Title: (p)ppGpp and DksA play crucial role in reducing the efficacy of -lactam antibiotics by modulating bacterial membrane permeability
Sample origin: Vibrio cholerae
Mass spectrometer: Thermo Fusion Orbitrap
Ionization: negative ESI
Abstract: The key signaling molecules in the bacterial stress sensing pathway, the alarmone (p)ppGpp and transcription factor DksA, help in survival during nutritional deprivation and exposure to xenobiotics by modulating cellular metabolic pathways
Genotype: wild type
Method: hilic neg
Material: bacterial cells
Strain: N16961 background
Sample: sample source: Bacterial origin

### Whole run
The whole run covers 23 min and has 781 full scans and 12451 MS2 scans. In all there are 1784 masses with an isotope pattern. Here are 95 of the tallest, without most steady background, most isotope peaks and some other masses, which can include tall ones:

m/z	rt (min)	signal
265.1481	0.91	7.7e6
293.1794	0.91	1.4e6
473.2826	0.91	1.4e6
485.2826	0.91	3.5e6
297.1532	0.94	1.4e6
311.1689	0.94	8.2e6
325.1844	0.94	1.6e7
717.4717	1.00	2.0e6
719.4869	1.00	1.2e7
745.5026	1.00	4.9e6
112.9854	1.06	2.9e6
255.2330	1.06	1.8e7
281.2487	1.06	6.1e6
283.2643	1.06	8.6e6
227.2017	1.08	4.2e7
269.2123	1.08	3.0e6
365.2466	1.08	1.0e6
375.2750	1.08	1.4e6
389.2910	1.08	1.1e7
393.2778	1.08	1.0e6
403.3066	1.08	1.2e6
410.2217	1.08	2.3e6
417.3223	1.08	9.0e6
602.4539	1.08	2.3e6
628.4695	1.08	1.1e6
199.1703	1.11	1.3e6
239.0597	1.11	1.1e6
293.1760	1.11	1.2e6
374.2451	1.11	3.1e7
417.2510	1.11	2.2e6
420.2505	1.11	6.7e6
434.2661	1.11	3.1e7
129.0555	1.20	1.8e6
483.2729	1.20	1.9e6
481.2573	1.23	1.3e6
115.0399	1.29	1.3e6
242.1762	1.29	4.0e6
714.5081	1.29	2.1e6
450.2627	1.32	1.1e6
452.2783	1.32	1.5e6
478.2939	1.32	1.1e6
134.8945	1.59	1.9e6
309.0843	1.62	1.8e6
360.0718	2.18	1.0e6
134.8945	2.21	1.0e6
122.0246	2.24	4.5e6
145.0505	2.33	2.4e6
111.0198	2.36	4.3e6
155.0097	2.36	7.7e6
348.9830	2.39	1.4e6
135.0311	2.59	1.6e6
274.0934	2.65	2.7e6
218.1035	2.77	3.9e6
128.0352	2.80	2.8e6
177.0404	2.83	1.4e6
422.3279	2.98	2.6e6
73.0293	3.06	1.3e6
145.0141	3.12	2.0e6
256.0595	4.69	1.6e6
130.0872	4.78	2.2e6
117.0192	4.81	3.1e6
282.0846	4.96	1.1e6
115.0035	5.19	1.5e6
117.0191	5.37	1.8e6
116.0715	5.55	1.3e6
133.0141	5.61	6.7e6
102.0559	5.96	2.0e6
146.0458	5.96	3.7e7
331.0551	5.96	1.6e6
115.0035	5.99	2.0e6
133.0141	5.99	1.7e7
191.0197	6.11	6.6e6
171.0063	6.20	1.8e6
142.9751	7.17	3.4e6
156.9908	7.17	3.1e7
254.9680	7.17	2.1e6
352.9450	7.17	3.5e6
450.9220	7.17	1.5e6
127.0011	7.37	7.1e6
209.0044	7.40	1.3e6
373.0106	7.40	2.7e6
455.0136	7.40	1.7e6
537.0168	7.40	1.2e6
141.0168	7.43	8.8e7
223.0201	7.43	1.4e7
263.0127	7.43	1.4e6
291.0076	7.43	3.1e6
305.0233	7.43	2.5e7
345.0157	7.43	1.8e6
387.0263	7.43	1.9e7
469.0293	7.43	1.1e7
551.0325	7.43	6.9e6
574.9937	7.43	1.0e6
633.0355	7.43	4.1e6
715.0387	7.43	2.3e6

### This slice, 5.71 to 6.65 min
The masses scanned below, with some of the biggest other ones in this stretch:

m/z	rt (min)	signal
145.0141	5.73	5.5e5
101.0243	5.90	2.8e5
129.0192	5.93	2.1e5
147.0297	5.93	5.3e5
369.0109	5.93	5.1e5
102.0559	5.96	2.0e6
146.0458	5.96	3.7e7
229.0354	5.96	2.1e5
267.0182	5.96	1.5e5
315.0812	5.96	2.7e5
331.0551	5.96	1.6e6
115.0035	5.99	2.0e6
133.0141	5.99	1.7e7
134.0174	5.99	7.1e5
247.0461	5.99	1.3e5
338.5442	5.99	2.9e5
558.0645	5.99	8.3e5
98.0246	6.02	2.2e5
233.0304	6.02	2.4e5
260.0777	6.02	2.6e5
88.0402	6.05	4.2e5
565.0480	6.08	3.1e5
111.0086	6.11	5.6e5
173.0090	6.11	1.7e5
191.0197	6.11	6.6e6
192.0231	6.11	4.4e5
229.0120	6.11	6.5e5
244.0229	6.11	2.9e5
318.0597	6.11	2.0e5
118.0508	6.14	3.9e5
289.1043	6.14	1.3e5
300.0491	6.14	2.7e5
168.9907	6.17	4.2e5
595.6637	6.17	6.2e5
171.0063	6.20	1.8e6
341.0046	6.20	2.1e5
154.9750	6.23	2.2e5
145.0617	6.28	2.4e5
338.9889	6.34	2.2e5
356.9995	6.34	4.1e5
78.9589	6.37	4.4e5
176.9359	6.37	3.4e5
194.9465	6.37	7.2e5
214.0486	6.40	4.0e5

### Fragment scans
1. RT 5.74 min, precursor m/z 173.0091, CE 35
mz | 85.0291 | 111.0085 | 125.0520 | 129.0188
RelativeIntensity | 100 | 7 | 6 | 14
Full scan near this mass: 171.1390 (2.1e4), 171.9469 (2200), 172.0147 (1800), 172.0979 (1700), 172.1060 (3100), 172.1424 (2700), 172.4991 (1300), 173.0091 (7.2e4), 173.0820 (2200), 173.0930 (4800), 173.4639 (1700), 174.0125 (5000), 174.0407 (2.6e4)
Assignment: Ion formula C6H5O6-; adduct and structure open. Confidence 1.00. Class: Carboxylic acids and derivatives.
Annotated peaks: 85.0291 C4H5O2- (C2O4 lost); 111.0085 C5H3O3- (CH2O3 lost); 129.0188 C5H5O4- (CO2 lost)

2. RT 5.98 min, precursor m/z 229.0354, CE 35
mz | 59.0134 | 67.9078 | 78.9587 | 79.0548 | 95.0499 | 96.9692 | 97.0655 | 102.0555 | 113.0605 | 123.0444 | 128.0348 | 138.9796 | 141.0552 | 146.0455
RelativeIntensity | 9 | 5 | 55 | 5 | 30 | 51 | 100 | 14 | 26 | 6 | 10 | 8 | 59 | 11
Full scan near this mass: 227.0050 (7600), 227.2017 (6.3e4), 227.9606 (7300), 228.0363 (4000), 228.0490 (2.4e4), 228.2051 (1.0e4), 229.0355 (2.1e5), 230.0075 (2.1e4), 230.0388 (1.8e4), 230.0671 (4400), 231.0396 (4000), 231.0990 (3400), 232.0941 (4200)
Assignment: C9H9O7-; most likely C9H10O7 as [M-H]-. No structure assigned. This scan alone may not settle the call. Confidence 0.73.
Chance of each structure for C9H10O7 [M-H]-: 3-(3-carboxypropanoyl)-5-oxooxolane-2-carboxylic acid, O=C(O)CCC(=O)C1CC(=O)OC1C(=O)O: 0.24; O=C(O)C=C1CC(=O)OC1(O)CCC(=O)O: 0.14; 7-oxabicyclo[2.2.1]heptane-2,3,5-tricarboxylic acid, O=C(O)C1CC2OC1C(C(=O)O)C2C(=O)O: 0.13; something else: 0.49
Annotated peaks: 59.0134 C2H3O2-; 79.0548 C6H7-; 95.0499 C6H7O-; 97.0655 C6H9O-; 113.0605 C6H9O2-; 123.0444 C7H7O2-; 141.0552 C7H9O3- (C2O4 lost)

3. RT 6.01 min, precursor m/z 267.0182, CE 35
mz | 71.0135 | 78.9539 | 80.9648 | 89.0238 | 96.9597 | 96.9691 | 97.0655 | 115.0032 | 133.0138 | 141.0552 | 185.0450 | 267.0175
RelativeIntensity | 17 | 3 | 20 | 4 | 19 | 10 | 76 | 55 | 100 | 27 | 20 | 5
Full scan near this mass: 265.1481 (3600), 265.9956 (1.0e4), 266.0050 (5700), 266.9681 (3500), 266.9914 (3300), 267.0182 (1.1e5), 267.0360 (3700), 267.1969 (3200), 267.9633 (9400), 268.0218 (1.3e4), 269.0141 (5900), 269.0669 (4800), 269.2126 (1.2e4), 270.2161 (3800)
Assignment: Formula only (level 4): C8H12O8S, [M-H]-.
Annotated peaks: 71.0135 C3H3O2-; 80.9648 HO3S-; 89.0238 C3H5O3-; 96.9597 HO4S-; 97.0655 C6H9O-; 115.0032 C4H3O4-; 133.0138 C4H5O5-; 141.0552 C7H9O3-; 185.0450 C8H9O5- (H2O3S lost); 267.0175 precursor

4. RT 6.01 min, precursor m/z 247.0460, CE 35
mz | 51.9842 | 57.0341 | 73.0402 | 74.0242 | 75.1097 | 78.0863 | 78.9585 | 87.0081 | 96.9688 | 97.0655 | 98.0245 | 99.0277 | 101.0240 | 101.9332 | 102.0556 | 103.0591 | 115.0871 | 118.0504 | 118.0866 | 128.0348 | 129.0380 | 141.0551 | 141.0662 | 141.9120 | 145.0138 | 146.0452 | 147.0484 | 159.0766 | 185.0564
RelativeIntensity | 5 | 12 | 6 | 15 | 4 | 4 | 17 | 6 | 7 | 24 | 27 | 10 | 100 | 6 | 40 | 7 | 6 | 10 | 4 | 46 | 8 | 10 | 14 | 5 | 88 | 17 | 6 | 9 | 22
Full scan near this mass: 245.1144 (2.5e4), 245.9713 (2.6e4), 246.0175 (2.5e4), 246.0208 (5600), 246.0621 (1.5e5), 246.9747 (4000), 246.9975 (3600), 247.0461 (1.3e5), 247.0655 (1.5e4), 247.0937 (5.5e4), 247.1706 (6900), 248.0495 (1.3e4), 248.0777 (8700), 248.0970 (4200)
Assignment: C9H11O8-; most likely C9H12O8 as [M-H]-. No structure assigned. Confidence 0.74.
Annotated peaks: 57.0341 C3H5O-; 87.0081 C3H3O3-; 97.0655 C6H9O-; 101.0240 C4H5O3-; 141.0551 C7H9O3-; 145.0138 C5H5O5-

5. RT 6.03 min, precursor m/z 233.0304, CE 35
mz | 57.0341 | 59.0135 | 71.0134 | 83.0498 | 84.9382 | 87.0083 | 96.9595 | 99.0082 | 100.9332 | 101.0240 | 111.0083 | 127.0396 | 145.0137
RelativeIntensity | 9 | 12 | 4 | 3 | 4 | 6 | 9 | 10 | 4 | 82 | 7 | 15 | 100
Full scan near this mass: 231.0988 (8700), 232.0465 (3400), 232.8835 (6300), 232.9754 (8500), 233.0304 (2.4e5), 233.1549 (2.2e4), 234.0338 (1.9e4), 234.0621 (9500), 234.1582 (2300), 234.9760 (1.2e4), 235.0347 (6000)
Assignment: C8H9O8-; most likely C8H10O8 as [M-H]-. No structure assigned. Confidence 0.99.
Annotated peaks: 57.0341 C3H5O-; 59.0135 C2H3O2-; 71.0134 C3H3O2-; 87.0083 C3H3O3-; 99.0082 C4H3O3-; 101.0240 C4H5O3-; 111.0083 C5H3O3-; 127.0396 C6H7O3-; 145.0137 C5H5O5- (C3H4O3 lost)

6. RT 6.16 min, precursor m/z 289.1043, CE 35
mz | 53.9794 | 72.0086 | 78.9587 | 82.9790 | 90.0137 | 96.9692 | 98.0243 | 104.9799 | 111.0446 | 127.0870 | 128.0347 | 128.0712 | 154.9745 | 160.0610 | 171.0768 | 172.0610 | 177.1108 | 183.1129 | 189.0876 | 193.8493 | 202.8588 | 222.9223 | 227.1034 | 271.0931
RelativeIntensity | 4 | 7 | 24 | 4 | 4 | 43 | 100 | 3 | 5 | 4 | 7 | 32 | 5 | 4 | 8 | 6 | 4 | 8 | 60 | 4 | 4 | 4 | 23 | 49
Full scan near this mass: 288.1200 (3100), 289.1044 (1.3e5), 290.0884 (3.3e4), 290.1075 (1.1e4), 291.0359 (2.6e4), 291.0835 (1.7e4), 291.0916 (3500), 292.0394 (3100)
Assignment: Ion formula C11H17N2O7-; adduct and structure open. Confidence 1.00. Class: Carboxylic acids and derivatives.
Annotated peaks: 72.0086 C2H2NO2-; 98.0243 C4H4NO2-; 111.0446 C6H7O2-; 128.0347 C5H6NO3-; 128.0712 C6H10NO2-; 160.0610 C6H10NO4-; 171.0768 C7H11N2O3-; 172.0610 C7H10NO4-; 183.1129 C9H15N2O2-; 189.0876 C7H13N2O4-; 227.1034 C10H15N2O4- (CH2O3 lost); 271.0931 C11H15N2O6- (H2O lost)

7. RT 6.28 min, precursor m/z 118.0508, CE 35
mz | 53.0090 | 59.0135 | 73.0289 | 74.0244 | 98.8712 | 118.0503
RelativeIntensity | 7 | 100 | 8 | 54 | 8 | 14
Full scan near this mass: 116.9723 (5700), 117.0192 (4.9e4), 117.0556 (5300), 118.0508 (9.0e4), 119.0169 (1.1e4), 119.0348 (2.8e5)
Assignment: C4H8NO3-; most likely C4H9NO3 as [M-H]-. No structure assigned. Confidence 0.92. Class: Carboxylic acids and derivatives.
Chance of each structure for C4H9NO3 [M-H]-: threonine, CC(O)C(N)C(=O)O: 0.43; N-hydroxy-N-(2-hydroxyethyl)acetamide, CC(=O)N(O)CCO: 0.09; .gamma.-Amino-.beta.-hydroxybutyric acid, NCC(O)CC(=O)O: 0.08; N-ethoxy-N-hydroxyacetamide, CCON(O)C(C)=O: 0.08; N-hydroxy-N-(1-hydroxyethyl)acetamide, CC(=O)N(O)C(C)O: 0.05; something else: 0.27
Annotated peaks: 59.0135 C2H3O2- (C2H5NO lost); 73.0289 C3H5O2- (CH3NO lost); 74.0244 C2H4NO2- (C2H4O lost); 118.0503 precursor

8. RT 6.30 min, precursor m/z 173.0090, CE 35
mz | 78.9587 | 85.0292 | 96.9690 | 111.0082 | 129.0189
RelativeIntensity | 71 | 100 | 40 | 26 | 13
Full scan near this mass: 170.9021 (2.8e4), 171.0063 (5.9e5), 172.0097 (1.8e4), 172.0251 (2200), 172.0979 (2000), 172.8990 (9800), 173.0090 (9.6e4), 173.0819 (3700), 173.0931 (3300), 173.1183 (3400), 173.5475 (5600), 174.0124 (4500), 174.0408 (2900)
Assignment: Ion formula C6H5O6-; adduct and structure open. Confidence 1.00.
Annotated peaks: 85.0292 C4H5O2- (C2O4 lost); 111.0082 C5H3O3- (CH2O3 lost); 129.0189 C5H5O4- (CO2 lost)

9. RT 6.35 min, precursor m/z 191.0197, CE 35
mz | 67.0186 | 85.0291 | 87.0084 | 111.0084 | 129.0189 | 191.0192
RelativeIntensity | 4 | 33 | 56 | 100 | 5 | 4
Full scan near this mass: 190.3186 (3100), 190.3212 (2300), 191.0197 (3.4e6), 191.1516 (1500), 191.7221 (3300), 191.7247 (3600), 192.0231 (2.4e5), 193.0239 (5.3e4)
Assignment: Citric acid, O=C(O)CC(O)(CC(=O)O)C(=O)O; C6H8O7, [M-H]-. No standard was run. Confidence 0.94. Class: Carboxylic acids and derivatives.
Chance of each structure for C6H8O7 [M-H]-: Citric acid, O=C(O)CC(O)(CC(=O)O)C(=O)O: 0.94; something else: 0.06
Annotated peaks: 67.0186 C4H3O-; 85.0291 C4H5O2-; 87.0084 C3H3O3-; 111.0084 C5H3O3- (CH4O4 lost); 129.0189 C5H5O4- (CH2O3 lost); 191.0192 precursor

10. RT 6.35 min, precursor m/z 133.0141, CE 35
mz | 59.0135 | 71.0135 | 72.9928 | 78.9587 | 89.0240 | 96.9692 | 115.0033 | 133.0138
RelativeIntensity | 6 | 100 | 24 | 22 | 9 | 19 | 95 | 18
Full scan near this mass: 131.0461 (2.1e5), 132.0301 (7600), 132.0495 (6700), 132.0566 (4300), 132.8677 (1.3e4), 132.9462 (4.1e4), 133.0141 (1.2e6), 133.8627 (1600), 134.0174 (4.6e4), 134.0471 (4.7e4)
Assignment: Ion formula C4H5O5-; adduct and structure open. Confidence 1.00.
Annotated peaks: 59.0135 C2H3O2- (C2H2O3 lost); 71.0135 C3H3O2- (CH2O3 lost); 72.9928 C2HO3- (C2H4O2 lost); 89.0240 C3H5O3- (CO2 lost); 115.0033 C4H3O4- (H2O lost); 133.0138 precursor

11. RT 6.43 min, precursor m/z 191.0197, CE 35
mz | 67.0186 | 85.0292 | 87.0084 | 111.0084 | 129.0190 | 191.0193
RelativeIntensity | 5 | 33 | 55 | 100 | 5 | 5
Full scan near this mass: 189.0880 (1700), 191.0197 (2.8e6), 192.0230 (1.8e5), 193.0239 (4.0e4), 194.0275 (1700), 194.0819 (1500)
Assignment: [M-H]-, C6H8O7, O=C(O)CC(O)(CC(=O)O)C(=O)O, Citric acid [level 2] Isomers are not excluded. (Organic acids and derivatives > Carboxylic acids and derivatives).
Annotated peaks: 85.0292 C4H5O2-; 87.0084 C3H3O3-; 111.0084 C5H3O3- (CH4O4 lost); 129.0190 C5H5O4- (CH2O3 lost); 191.0193 precursor

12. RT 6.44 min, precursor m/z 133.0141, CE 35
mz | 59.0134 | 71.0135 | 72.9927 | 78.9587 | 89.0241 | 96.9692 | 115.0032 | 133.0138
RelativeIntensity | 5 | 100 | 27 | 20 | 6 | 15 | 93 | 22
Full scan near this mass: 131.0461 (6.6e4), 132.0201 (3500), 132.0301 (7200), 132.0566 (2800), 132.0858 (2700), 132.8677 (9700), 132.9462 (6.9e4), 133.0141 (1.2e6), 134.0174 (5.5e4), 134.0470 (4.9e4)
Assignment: Ion formula C4H5O5-; adduct and structure open. Confidence 1.00.
Annotated peaks: 59.0134 C2H3O2- (C2H2O3 lost); 71.0135 C3H3O2- (CH2O3 lost); 72.9927 C2HO3- (C2H4O2 lost); 89.0241 C3H5O3- (CO2 lost); 115.0032 C4H3O4- (H2O lost); 133.0138 precursor

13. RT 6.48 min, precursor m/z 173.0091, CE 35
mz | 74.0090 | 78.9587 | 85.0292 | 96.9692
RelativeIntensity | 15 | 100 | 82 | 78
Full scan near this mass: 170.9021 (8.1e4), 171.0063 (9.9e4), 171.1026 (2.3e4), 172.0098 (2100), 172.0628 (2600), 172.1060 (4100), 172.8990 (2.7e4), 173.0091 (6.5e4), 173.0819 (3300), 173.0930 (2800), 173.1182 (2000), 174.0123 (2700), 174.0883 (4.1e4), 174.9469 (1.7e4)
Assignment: Ion formula C6H5O6-; adduct and structure open. Much of the strong signal is not assigned to this ion.

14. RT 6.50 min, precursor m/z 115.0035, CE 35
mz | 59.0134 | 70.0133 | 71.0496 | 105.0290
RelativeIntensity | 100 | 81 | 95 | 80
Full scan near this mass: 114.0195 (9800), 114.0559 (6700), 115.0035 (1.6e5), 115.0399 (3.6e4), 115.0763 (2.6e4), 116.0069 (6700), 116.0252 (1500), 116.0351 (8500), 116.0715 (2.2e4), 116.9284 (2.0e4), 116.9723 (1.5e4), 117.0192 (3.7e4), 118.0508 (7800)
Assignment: Elutes with scan 10, which has this ion among its fragments, so it may be a piece broken off in the ion source. Going by this scan only: Ion formula C4H3O4-; adduct and structure open. This scan alone may not settle the call. Much of the strong signal is not assigned to this ion.

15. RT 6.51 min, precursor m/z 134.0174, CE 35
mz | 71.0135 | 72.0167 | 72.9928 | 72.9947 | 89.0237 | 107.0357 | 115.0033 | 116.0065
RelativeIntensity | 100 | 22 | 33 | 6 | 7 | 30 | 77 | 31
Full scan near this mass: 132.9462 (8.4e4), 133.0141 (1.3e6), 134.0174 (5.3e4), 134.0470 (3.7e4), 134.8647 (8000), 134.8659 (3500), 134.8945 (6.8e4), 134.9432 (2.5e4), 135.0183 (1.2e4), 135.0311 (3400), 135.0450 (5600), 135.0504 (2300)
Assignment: C4H5O5-; most likely C4H6O5 as [M-H]-. No structure assigned. The selected precursor is its M+1 isotope peak. Confidence 0.74.

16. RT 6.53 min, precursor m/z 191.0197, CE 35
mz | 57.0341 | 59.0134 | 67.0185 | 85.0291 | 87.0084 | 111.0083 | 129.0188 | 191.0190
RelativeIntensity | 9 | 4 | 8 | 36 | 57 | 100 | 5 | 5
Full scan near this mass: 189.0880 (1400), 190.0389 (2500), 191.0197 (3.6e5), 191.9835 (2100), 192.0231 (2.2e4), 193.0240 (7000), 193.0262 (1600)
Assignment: Putatively Citric acid (C6H8O7, [M-H]-): O=C(O)CC(O)(CC(=O)O)C(=O)O. Class: Organic acids and derivatives / Carboxylic acids and derivatives.
Annotated peaks: 57.0341 C3H5O-; 59.0134 C2H3O2- acetate or sugar cross-ring ion; 67.0185 C4H3O-; 85.0291 C4H5O2-; 87.0084 C3H3O3-; 111.0083 C5H3O3- (CH4O4 lost); 129.0188 C5H5O4- (CH2O3 lost); 191.0190 precursor

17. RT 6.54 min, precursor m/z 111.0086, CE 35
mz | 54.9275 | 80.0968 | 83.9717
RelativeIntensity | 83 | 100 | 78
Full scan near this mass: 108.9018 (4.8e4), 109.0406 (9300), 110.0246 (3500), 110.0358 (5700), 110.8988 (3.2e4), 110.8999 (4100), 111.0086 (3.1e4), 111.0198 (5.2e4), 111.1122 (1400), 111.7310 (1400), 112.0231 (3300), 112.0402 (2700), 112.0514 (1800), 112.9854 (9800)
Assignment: Comes out with scan 9, which has this ion among its fragments, so it may be a piece broken off in the ion source. Without that clue: Best ion formula, uncertain: C5H3O3-. This scan alone may not settle the call. Much of the strong signal is not assigned to this ion. The spectrum may be mixed.

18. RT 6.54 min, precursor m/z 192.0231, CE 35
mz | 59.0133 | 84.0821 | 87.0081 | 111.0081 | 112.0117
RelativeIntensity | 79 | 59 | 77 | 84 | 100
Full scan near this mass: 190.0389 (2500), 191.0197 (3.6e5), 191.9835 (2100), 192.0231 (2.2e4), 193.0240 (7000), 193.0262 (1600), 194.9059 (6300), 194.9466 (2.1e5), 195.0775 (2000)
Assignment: Ion formula C6H7O7-; adduct and structure open. The selected precursor is its M+1 isotope peak. Confidence 0.97.

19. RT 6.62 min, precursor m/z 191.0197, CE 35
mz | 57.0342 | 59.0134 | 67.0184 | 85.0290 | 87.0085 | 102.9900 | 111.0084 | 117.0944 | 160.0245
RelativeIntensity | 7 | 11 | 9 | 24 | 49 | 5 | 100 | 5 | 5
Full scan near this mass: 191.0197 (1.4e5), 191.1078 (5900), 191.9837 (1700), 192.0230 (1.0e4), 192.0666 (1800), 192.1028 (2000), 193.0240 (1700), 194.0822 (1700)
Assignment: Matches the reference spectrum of Citric acid. Formula C6H8O7, ion [M-H]-, structure O=C(O)CC(O)(CC(=O)O)C(=O)O. Class: Organic acids and derivatives / Carboxylic acids and derivatives.
Annotated peaks: 57.0342 C3H5O-; 59.0134 C2H3O2- acetate or sugar cross-ring ion; 67.0184 C4H3O-; 85.0290 C4H5O2-; 87.0085 C3H3O3-; 111.0084 C5H3O3- (CH4O4 lost)

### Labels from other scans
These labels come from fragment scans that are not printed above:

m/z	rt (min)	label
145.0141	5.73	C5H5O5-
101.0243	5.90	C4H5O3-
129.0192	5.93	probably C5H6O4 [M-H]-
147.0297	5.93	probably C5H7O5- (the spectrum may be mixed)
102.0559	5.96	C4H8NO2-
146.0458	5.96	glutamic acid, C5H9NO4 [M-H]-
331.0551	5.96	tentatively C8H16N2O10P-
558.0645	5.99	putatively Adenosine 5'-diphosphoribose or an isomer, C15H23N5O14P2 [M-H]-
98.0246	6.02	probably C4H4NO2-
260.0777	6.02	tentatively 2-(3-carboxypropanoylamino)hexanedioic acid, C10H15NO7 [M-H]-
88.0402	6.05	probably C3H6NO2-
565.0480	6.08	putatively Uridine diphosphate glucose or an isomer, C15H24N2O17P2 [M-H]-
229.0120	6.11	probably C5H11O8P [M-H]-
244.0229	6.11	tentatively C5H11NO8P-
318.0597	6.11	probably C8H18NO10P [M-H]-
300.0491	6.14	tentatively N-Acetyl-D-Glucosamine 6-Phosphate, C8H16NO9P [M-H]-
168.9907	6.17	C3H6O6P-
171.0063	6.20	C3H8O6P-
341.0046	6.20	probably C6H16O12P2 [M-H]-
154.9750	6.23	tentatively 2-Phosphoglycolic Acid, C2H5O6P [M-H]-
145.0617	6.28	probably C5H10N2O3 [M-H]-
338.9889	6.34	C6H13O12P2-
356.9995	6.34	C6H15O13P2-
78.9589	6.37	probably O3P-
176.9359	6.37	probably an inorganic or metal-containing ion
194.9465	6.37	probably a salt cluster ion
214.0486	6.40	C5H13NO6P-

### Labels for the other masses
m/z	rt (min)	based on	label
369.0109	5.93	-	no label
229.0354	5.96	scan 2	probably C9H10O7 [M-H]-
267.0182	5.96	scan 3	probably C8H12O8S [M-H]-
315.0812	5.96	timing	probably [2M+Na-2H]- of the molecule that gives 146.0458 (glutamic acid)
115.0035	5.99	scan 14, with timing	C4H3O4-, probably an in-source fragment of the molecule that gives 133.0141 (C4H5O5-)
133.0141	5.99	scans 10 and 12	C4H5O5-
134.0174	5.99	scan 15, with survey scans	probably an isotope peak of 133.0141
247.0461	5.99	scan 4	probably C9H12O8 [M-H]-
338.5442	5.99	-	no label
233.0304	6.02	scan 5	probably C8H10O8 [M-H]-
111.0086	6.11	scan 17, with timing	C5H3O3-, probably an in-source fragment of the molecule that gives 191.0197 (Citric acid)
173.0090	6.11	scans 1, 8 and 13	C6H5O6-
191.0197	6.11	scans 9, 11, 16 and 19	Citric acid, C6H8O7 [M-H]-
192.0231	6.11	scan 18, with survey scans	probably an isotope peak of 191.0197
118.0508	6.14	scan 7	probably C4H9NO3 [M-H]-
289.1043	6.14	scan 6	C11H17N2O7-
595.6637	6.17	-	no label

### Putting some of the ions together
- At 5.96 min, 2 masses probably come from one molecule, glutamic acid (C5H9NO4): 146.0458 [M-H]- and 315.0812 [2M+Na-2H]-.
- At 6.11 min, 2 masses probably come from one molecule, Citric acid (C6H8O7): 191.0197 [M-H]- and 111.0086 fragment.